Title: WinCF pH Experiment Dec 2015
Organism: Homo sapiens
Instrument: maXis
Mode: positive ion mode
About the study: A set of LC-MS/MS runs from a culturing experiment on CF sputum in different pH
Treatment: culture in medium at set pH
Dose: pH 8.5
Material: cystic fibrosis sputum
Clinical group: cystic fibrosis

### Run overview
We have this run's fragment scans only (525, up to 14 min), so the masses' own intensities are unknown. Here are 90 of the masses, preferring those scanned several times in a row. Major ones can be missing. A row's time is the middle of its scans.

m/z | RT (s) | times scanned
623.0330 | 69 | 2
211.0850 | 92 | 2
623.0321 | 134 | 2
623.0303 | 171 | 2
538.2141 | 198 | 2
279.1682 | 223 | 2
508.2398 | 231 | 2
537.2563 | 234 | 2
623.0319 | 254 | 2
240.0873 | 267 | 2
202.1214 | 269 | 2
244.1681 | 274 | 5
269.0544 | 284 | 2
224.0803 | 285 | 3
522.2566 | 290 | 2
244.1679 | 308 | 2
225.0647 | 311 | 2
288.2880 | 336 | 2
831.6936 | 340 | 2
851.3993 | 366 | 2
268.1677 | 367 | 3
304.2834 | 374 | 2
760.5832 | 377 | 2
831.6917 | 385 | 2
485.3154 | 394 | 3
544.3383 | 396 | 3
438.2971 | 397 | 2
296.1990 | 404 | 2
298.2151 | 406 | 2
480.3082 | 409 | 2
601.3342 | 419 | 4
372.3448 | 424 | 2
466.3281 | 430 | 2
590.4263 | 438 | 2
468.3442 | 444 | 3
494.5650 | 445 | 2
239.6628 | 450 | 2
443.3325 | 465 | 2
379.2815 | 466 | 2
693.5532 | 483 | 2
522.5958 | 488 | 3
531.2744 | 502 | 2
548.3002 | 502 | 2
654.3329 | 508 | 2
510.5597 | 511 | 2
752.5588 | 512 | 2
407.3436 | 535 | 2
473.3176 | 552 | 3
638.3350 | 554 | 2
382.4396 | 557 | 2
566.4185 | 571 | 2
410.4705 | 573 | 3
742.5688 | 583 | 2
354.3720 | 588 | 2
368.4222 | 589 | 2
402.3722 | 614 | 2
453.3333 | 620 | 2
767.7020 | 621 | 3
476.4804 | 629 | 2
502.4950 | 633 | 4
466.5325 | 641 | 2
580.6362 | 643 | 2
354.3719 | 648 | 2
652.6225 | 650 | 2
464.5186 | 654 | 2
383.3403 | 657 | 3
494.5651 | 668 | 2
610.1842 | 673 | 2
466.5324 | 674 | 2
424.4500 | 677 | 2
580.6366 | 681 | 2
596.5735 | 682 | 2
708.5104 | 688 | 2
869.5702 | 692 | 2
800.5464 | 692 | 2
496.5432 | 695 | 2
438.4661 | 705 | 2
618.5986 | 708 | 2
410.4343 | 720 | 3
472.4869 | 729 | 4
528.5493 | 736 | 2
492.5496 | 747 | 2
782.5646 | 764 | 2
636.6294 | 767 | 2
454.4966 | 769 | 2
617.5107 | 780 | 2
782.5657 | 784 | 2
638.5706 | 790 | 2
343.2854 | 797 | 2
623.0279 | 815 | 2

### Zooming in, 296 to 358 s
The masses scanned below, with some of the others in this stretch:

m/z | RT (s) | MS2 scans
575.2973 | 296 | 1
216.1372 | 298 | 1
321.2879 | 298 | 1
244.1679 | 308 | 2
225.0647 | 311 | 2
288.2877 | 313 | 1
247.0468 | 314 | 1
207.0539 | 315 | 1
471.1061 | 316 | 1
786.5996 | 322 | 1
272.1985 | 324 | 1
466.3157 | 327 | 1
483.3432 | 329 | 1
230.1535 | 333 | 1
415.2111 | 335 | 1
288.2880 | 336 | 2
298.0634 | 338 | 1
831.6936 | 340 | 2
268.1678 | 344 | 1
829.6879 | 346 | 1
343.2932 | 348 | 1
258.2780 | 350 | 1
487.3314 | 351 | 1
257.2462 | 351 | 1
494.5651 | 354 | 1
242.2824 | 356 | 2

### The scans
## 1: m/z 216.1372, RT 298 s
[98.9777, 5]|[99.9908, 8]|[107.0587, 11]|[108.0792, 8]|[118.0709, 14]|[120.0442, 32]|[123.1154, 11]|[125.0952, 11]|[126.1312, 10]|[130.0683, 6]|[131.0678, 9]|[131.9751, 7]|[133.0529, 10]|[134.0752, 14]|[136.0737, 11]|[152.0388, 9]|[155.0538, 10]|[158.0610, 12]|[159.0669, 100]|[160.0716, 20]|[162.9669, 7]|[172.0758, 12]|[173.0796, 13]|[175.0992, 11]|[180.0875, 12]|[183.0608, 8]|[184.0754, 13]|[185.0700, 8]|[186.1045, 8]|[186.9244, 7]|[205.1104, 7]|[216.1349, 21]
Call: C14H18NO+; most likely C14H17NO as [M+H]+. No structure assigned. Class: Quinolines and derivatives.
Annotated peaks: 108.0792 C7H10N+ loss of C7H8O; 120.0442 C7H6NO+ loss of C7H12; 123.1154 C9H15+ loss of C5H3NO; 125.0952 C8H13O+ loss of C6H5N; 159.0669 C10H9NO+•; 172.0758 C11H10NO+ loss of C3H8; 175.0992 C11H13NO+•; 216.1349 C14H18NO+ (precursor)
Structure candidates for C14H17NO [M+H]+, most likely first: Pseudane V, CCCCCc1cc(=O)c2ccccc2[nH]1 (32%); 2-isopentylquinoline-4-one, CC(C)CCc1cc(=O)c2ccccc2[nH]1 (8%); something else (60%)

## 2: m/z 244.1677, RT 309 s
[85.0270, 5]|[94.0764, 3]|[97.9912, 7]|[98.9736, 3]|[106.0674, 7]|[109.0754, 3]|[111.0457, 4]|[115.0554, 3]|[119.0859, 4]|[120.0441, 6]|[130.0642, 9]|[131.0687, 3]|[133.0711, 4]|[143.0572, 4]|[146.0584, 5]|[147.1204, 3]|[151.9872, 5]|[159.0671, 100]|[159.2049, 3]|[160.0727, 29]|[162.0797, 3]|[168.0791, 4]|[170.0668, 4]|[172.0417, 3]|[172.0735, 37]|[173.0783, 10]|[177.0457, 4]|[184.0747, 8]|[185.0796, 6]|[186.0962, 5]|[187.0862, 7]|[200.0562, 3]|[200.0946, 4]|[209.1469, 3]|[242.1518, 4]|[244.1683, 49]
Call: C16H22NO+; most likely C16H21NO as [M+H]+. No structure assigned. Class: Quinolines and derivatives.
Annotated peaks: 120.0441 C7H6NO+ loss of C9H16; 130.0642 C9H8N+ loss of C7H14O; 146.0584 C9H8NO+ loss of C7H14; 159.0671 C10H9NO+•; 244.1683 C16H22NO+ (precursor)

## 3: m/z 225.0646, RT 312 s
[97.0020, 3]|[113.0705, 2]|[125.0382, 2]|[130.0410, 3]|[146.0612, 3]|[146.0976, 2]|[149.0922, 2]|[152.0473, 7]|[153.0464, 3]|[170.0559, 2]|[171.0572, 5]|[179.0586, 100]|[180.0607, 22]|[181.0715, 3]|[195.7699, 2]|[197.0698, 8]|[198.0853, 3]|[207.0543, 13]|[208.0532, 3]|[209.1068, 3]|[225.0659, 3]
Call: Likely phenazine-1-carboxylic acid, O=C(O)c1cccc2nc3ccccc3nc12 (C13H8N2O2, [M+H]+).
Annotated peaks: 179.0586 C12H7N2+ loss of CH2O2; 197.0698 C12H9N2O+ loss of CO; 207.0543 C13H7N2O+ loss of H2O; 225.0659 C13H9N2O2+ (precursor)
Structure candidates for C13H8N2O2 [M+H]+, most likely first: phenazine-1-carboxylic acid, O=C(O)c1cccc2nc3ccccc3nc12 (80%); something else (20%)

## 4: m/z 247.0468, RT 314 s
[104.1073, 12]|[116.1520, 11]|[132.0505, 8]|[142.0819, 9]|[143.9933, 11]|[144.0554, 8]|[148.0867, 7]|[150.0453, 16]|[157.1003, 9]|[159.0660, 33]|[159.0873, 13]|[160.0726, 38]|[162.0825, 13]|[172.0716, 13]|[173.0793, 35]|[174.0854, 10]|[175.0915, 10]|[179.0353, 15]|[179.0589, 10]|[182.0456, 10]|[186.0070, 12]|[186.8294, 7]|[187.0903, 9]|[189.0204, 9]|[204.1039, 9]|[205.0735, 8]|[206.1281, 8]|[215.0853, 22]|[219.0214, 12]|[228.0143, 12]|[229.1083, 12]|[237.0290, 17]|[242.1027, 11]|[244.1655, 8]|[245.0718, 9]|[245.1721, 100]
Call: Elutes with scan 3, and together they fit one molecule, C13H8N2O2, as [M+H]+ there and [M+Na]+ here. The ion is then C13H8N2NaO2+.

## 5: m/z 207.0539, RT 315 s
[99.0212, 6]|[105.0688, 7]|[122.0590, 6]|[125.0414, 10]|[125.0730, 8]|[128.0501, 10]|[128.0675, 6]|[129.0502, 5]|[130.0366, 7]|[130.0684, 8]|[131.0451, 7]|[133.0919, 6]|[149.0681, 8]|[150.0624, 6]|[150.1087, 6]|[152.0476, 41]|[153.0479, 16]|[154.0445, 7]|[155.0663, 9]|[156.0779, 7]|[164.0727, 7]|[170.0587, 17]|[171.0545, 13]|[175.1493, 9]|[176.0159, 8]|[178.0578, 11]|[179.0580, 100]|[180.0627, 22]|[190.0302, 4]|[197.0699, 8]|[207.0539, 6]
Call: Comes out with scan 3, and together they fit one molecule, C13H8N2O2, as [M+H]+ there and [M+H-H2O]+ here. The ion is then C13H7N2O+.

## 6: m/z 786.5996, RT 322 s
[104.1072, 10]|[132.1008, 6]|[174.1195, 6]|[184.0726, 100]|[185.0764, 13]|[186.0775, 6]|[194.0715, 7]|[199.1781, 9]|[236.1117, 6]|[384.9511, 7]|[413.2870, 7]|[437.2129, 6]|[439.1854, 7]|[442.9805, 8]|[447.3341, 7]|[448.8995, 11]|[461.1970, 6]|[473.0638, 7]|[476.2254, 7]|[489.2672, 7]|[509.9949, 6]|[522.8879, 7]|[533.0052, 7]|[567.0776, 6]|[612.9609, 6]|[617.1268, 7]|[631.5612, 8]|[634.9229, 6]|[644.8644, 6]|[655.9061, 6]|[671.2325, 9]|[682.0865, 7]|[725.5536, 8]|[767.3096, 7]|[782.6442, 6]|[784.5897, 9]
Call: Lipid: PC 36:2 (C44H84NO8P, [M+H]+).
Annotated peaks: 104.1072 C5H14NO+; 132.1008 C6H14NO2+; 184.0726 C5H15NO4P+; 631.5612 C41H75O4+ loss of C3H10NO4P

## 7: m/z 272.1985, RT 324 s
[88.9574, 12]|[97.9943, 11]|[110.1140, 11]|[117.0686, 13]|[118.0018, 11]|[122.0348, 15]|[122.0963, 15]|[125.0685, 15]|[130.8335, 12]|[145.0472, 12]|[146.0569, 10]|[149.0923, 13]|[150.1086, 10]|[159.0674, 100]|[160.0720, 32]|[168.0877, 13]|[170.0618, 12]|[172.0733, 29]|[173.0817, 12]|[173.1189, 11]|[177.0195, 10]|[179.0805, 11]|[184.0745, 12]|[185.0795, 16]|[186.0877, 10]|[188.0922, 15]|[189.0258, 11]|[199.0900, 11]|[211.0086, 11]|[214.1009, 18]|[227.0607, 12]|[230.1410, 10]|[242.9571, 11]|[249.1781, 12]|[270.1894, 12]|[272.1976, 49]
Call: [M+H]+ of C18H25NO; probably 2-Nonylquinolin-4(1h)-One, CCCCCCCCCc1cc(=O)c2ccccc2[nH]1 or a near isomer. Much of the strong signal is not assigned to this ion.

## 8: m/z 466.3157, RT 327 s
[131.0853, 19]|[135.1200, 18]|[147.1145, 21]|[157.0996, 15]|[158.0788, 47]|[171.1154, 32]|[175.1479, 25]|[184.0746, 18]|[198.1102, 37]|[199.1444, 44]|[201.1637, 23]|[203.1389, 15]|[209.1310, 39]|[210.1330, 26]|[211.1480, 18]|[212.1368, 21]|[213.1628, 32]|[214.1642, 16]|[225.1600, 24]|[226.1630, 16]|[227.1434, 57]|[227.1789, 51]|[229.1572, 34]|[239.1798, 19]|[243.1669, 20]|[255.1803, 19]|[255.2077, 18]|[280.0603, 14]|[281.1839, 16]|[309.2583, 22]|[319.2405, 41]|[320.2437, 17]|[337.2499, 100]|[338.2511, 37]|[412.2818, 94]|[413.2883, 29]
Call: Composition C26H44NO6+; not identified further. Class: Steroids and steroid derivatives.
Annotated peaks: 131.0853 C10H11+; 157.0996 C12H13+; 171.1154 C13H15+; 175.1479 C13H19+; 201.1637 C15H21+; 209.1310 C16H17+; 210.1330 C8H20NO5+; 211.1480 C16H19+; 213.1628 C16H21+; 227.1434 C16H19O+; 227.1789 C17H23+; 229.1572 C16H21O+; 239.1798 C18H23+; 309.2583 C23H33+; 319.2405 C24H31+; 337.2499 C24H33O+; 412.2818 C26H38NO3+ loss of 3 H2O; 413.2883 C23H41O6+ loss of C3H3N

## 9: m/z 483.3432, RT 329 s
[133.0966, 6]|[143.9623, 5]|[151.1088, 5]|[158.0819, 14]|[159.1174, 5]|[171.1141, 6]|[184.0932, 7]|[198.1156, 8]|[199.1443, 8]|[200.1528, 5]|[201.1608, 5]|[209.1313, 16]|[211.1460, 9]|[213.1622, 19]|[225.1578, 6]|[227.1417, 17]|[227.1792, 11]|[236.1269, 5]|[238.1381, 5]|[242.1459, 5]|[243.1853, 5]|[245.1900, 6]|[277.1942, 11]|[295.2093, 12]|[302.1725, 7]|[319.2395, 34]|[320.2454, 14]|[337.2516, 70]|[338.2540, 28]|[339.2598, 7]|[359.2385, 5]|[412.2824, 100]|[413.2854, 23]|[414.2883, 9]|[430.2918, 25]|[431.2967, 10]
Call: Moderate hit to glycocholic acid, CC(CCC(=O)NCC(=O)O)C1CCC2C3C(O)CC4CC(O)CCC4(C)C3CC(O)C12C; C26H43NO6 as [M+NH4]+. The formula is firmer than the structure. Belongs to Steroids and steroid derivatives.
Annotated peaks: 133.0966 C5H13N2O2+; 159.1174 C12H15+; 199.1443 C10H19N2O2+; 209.1313 C16H17+; 211.1460 C16H19+; 213.1622 C16H21+; 227.1417 C16H19O+; 227.1792 C17H23+; 295.2093 C14H31O6+ loss of C12H16N2; 319.2395 C24H31+; 337.2516 C24H33O+; 412.2824 C26H38NO3+; 430.2918 C26H40NO4+ loss of 2 H2O + NH3

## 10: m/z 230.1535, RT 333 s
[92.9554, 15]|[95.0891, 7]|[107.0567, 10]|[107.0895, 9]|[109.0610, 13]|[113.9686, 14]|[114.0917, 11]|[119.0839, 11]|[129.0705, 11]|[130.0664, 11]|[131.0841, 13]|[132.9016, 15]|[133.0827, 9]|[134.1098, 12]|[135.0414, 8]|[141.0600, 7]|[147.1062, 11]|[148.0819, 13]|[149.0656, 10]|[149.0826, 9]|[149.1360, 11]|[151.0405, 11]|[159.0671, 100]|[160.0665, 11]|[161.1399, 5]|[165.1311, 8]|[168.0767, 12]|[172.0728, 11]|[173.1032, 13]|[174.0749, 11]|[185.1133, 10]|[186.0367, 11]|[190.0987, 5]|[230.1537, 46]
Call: C15H20NO+; most likely C15H19NO as [M+H]+. No structure assigned.

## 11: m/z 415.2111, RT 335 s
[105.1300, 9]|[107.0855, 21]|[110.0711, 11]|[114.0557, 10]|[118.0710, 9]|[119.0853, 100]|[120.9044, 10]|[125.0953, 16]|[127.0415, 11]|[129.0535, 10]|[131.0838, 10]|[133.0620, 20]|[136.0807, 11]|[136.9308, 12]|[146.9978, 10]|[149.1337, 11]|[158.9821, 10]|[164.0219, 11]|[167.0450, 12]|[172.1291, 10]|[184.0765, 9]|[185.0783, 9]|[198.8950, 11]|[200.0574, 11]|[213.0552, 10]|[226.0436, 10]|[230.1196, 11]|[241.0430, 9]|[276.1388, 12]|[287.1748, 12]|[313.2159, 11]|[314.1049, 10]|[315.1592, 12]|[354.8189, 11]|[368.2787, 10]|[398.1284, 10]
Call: Ion formula probably C24H31O6+. This scan alone may not settle the call. Much of the strong signal is not assigned to this ion.

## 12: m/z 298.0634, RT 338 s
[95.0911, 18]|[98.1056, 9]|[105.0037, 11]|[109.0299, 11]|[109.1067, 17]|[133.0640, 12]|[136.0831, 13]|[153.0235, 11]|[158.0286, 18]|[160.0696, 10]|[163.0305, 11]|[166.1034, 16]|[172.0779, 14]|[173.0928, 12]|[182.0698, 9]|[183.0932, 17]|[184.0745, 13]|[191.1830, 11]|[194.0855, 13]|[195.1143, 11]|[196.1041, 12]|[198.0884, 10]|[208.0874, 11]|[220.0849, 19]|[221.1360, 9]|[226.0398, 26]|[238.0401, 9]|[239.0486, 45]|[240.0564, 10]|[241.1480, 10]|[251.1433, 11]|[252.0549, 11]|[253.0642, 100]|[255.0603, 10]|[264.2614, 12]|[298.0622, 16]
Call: Ion formula probably C15H12N3O2S+.

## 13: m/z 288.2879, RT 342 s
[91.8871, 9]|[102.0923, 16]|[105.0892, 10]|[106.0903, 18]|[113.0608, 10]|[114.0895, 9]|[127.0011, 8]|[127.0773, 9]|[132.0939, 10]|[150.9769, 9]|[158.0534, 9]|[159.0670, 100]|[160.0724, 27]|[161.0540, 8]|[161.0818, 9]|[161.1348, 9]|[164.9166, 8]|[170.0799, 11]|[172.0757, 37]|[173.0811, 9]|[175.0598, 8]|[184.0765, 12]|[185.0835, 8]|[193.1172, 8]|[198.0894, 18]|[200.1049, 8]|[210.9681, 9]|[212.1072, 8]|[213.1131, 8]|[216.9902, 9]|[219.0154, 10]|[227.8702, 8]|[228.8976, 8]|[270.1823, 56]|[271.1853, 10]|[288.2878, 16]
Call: Ion formula probably C17H38NO2+. Much of the strong signal is not assigned to this ion.

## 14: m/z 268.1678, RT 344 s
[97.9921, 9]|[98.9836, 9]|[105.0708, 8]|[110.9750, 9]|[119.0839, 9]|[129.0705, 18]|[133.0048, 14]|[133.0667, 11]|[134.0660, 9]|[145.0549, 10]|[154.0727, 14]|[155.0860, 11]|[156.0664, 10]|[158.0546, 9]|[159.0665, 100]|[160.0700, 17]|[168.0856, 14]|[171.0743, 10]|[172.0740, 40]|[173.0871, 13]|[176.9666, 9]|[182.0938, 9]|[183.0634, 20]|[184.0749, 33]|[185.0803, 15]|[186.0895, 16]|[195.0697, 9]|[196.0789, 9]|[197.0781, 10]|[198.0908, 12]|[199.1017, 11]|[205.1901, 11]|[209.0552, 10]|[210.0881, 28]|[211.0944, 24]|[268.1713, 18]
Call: Candidate ion formulas, none certain: C18H22NO+ 0.88. Top candidate: [M+H]+ of C18H21NO. If C18H22NO+: fragment formulas: 198.0908 C13H12NO+, 186.0895 C12H12NO+, 184.0749 C12H10NO+, 172.0740 C11H10NO+, 155.0860 C12H11+, 129.0705 C10H9+, 119.0839 C9H11+. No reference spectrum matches.

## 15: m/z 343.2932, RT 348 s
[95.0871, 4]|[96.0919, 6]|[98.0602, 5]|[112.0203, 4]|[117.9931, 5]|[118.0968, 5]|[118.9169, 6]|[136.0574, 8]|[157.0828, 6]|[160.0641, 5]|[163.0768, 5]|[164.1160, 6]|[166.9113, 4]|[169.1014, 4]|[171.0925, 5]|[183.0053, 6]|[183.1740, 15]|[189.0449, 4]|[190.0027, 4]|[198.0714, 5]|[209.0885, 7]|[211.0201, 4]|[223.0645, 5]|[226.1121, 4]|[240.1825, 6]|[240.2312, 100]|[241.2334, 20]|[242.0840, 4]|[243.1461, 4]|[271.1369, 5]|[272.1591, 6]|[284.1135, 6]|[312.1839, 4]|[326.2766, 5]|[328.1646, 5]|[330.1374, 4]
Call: Composition C19H39N2O3+; not identified further. Class: Carboxylic acids and derivatives.
Annotated peaks: 98.0602 C5H8NO+; 183.1740 C12H23O+ loss of C7H16N2O2; 240.2312 C15H30NO+ loss of C4H9NO2

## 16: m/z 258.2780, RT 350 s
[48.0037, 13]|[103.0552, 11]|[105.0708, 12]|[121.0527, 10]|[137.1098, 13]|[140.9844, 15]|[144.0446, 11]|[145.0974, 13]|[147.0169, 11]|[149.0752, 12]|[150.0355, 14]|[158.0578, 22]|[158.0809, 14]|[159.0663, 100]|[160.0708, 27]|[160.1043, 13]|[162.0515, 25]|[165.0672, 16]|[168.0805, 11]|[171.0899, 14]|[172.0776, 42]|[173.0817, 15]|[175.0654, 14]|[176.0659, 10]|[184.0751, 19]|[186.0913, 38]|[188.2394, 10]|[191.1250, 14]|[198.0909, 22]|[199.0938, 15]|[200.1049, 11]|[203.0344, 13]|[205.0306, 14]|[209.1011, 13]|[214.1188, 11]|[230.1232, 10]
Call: Ion formula probably C16H36NO+. Much of the strong signal is not assigned to this ion.

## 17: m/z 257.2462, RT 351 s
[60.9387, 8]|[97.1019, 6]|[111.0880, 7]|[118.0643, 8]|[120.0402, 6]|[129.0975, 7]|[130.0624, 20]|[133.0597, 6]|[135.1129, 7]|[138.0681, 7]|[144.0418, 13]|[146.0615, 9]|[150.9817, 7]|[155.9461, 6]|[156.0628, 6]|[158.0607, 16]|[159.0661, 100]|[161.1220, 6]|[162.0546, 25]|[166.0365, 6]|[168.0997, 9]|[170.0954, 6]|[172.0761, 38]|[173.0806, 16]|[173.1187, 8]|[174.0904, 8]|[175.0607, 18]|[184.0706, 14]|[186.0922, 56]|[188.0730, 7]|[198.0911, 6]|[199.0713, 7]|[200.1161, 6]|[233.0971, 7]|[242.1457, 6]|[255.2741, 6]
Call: Ion formula probably C16H33O2+. This spectrum alone may not be enough to confirm it. Much of the strong signal is not assigned to this ion.

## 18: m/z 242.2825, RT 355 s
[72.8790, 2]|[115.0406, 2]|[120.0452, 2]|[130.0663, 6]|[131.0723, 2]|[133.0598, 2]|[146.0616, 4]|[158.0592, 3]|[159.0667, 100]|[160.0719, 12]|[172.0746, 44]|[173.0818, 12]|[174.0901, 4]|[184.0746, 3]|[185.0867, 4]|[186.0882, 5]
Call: Ion formula probably C16H36N+. Much of the strong signal is not assigned to this ion.

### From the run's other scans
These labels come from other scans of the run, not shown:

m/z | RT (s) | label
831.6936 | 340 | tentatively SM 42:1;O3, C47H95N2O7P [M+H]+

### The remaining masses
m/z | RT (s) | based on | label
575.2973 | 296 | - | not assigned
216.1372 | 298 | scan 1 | probably C14H17NO [M+H]+
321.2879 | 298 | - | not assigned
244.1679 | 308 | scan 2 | probably C16H21NO [M+H]+
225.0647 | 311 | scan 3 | likely phenazine-1-carboxylic acid, C13H8N2O2 [M+H]+
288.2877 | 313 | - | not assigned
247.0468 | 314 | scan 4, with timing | probably [M+Na]+ of the molecule that gives 225.0647 (likely phenazine-1-carboxylic acid)
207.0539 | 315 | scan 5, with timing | probably [M+H-H2O]+ of the molecule that gives 225.0647 (likely phenazine-1-carboxylic acid)
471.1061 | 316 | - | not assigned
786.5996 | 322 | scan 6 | PC 36:2, C44H84NO8P [M+H]+
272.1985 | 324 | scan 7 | likely 2-Nonylquinolin-4(1h)-One or an isomer, C18H25NO [M+H]+ (the spectrum may be mixed)
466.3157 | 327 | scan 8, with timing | probably [M+H]+ of the molecule that gives 483.3432 (tentatively glycocholic acid or an isomer)
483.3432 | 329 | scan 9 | tentatively glycocholic acid or an isomer, C26H43NO6 [M+NH4]+
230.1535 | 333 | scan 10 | probably C15H19NO [M+H]+
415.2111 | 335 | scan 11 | tentatively C24H31O6+ (the spectrum may be mixed)
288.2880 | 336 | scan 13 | tentatively C17H38NO2+ (the spectrum may be mixed)
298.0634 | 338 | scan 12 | tentatively C15H12N3O2S+
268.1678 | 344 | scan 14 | not assigned
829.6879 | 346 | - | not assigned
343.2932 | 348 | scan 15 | C19H39N2O3+
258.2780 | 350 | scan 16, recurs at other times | tentatively C16H36NO+ (the spectrum may be mixed) (perhaps background, or a peak's tail)
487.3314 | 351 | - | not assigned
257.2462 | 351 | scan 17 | tentatively C16H33O2+ (the spectrum may be mixed)
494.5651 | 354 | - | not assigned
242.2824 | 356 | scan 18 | tentatively C16H36N+ (the spectrum may be mixed)

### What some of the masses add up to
- At 311 s, 3 masses probably come from one molecule, likely phenazine-1-carboxylic acid (C13H8N2O2): 225.0647 [M+H]+, 247.0468 [M+Na]+ and 207.0539 [M+H-H2O]+.
- At 329 s, 2 masses probably come from one molecule, tentatively glycocholic acid or an isomer (C26H43NO6): 483.3432 [M+NH4]+ and 466.3157 [M+H]+.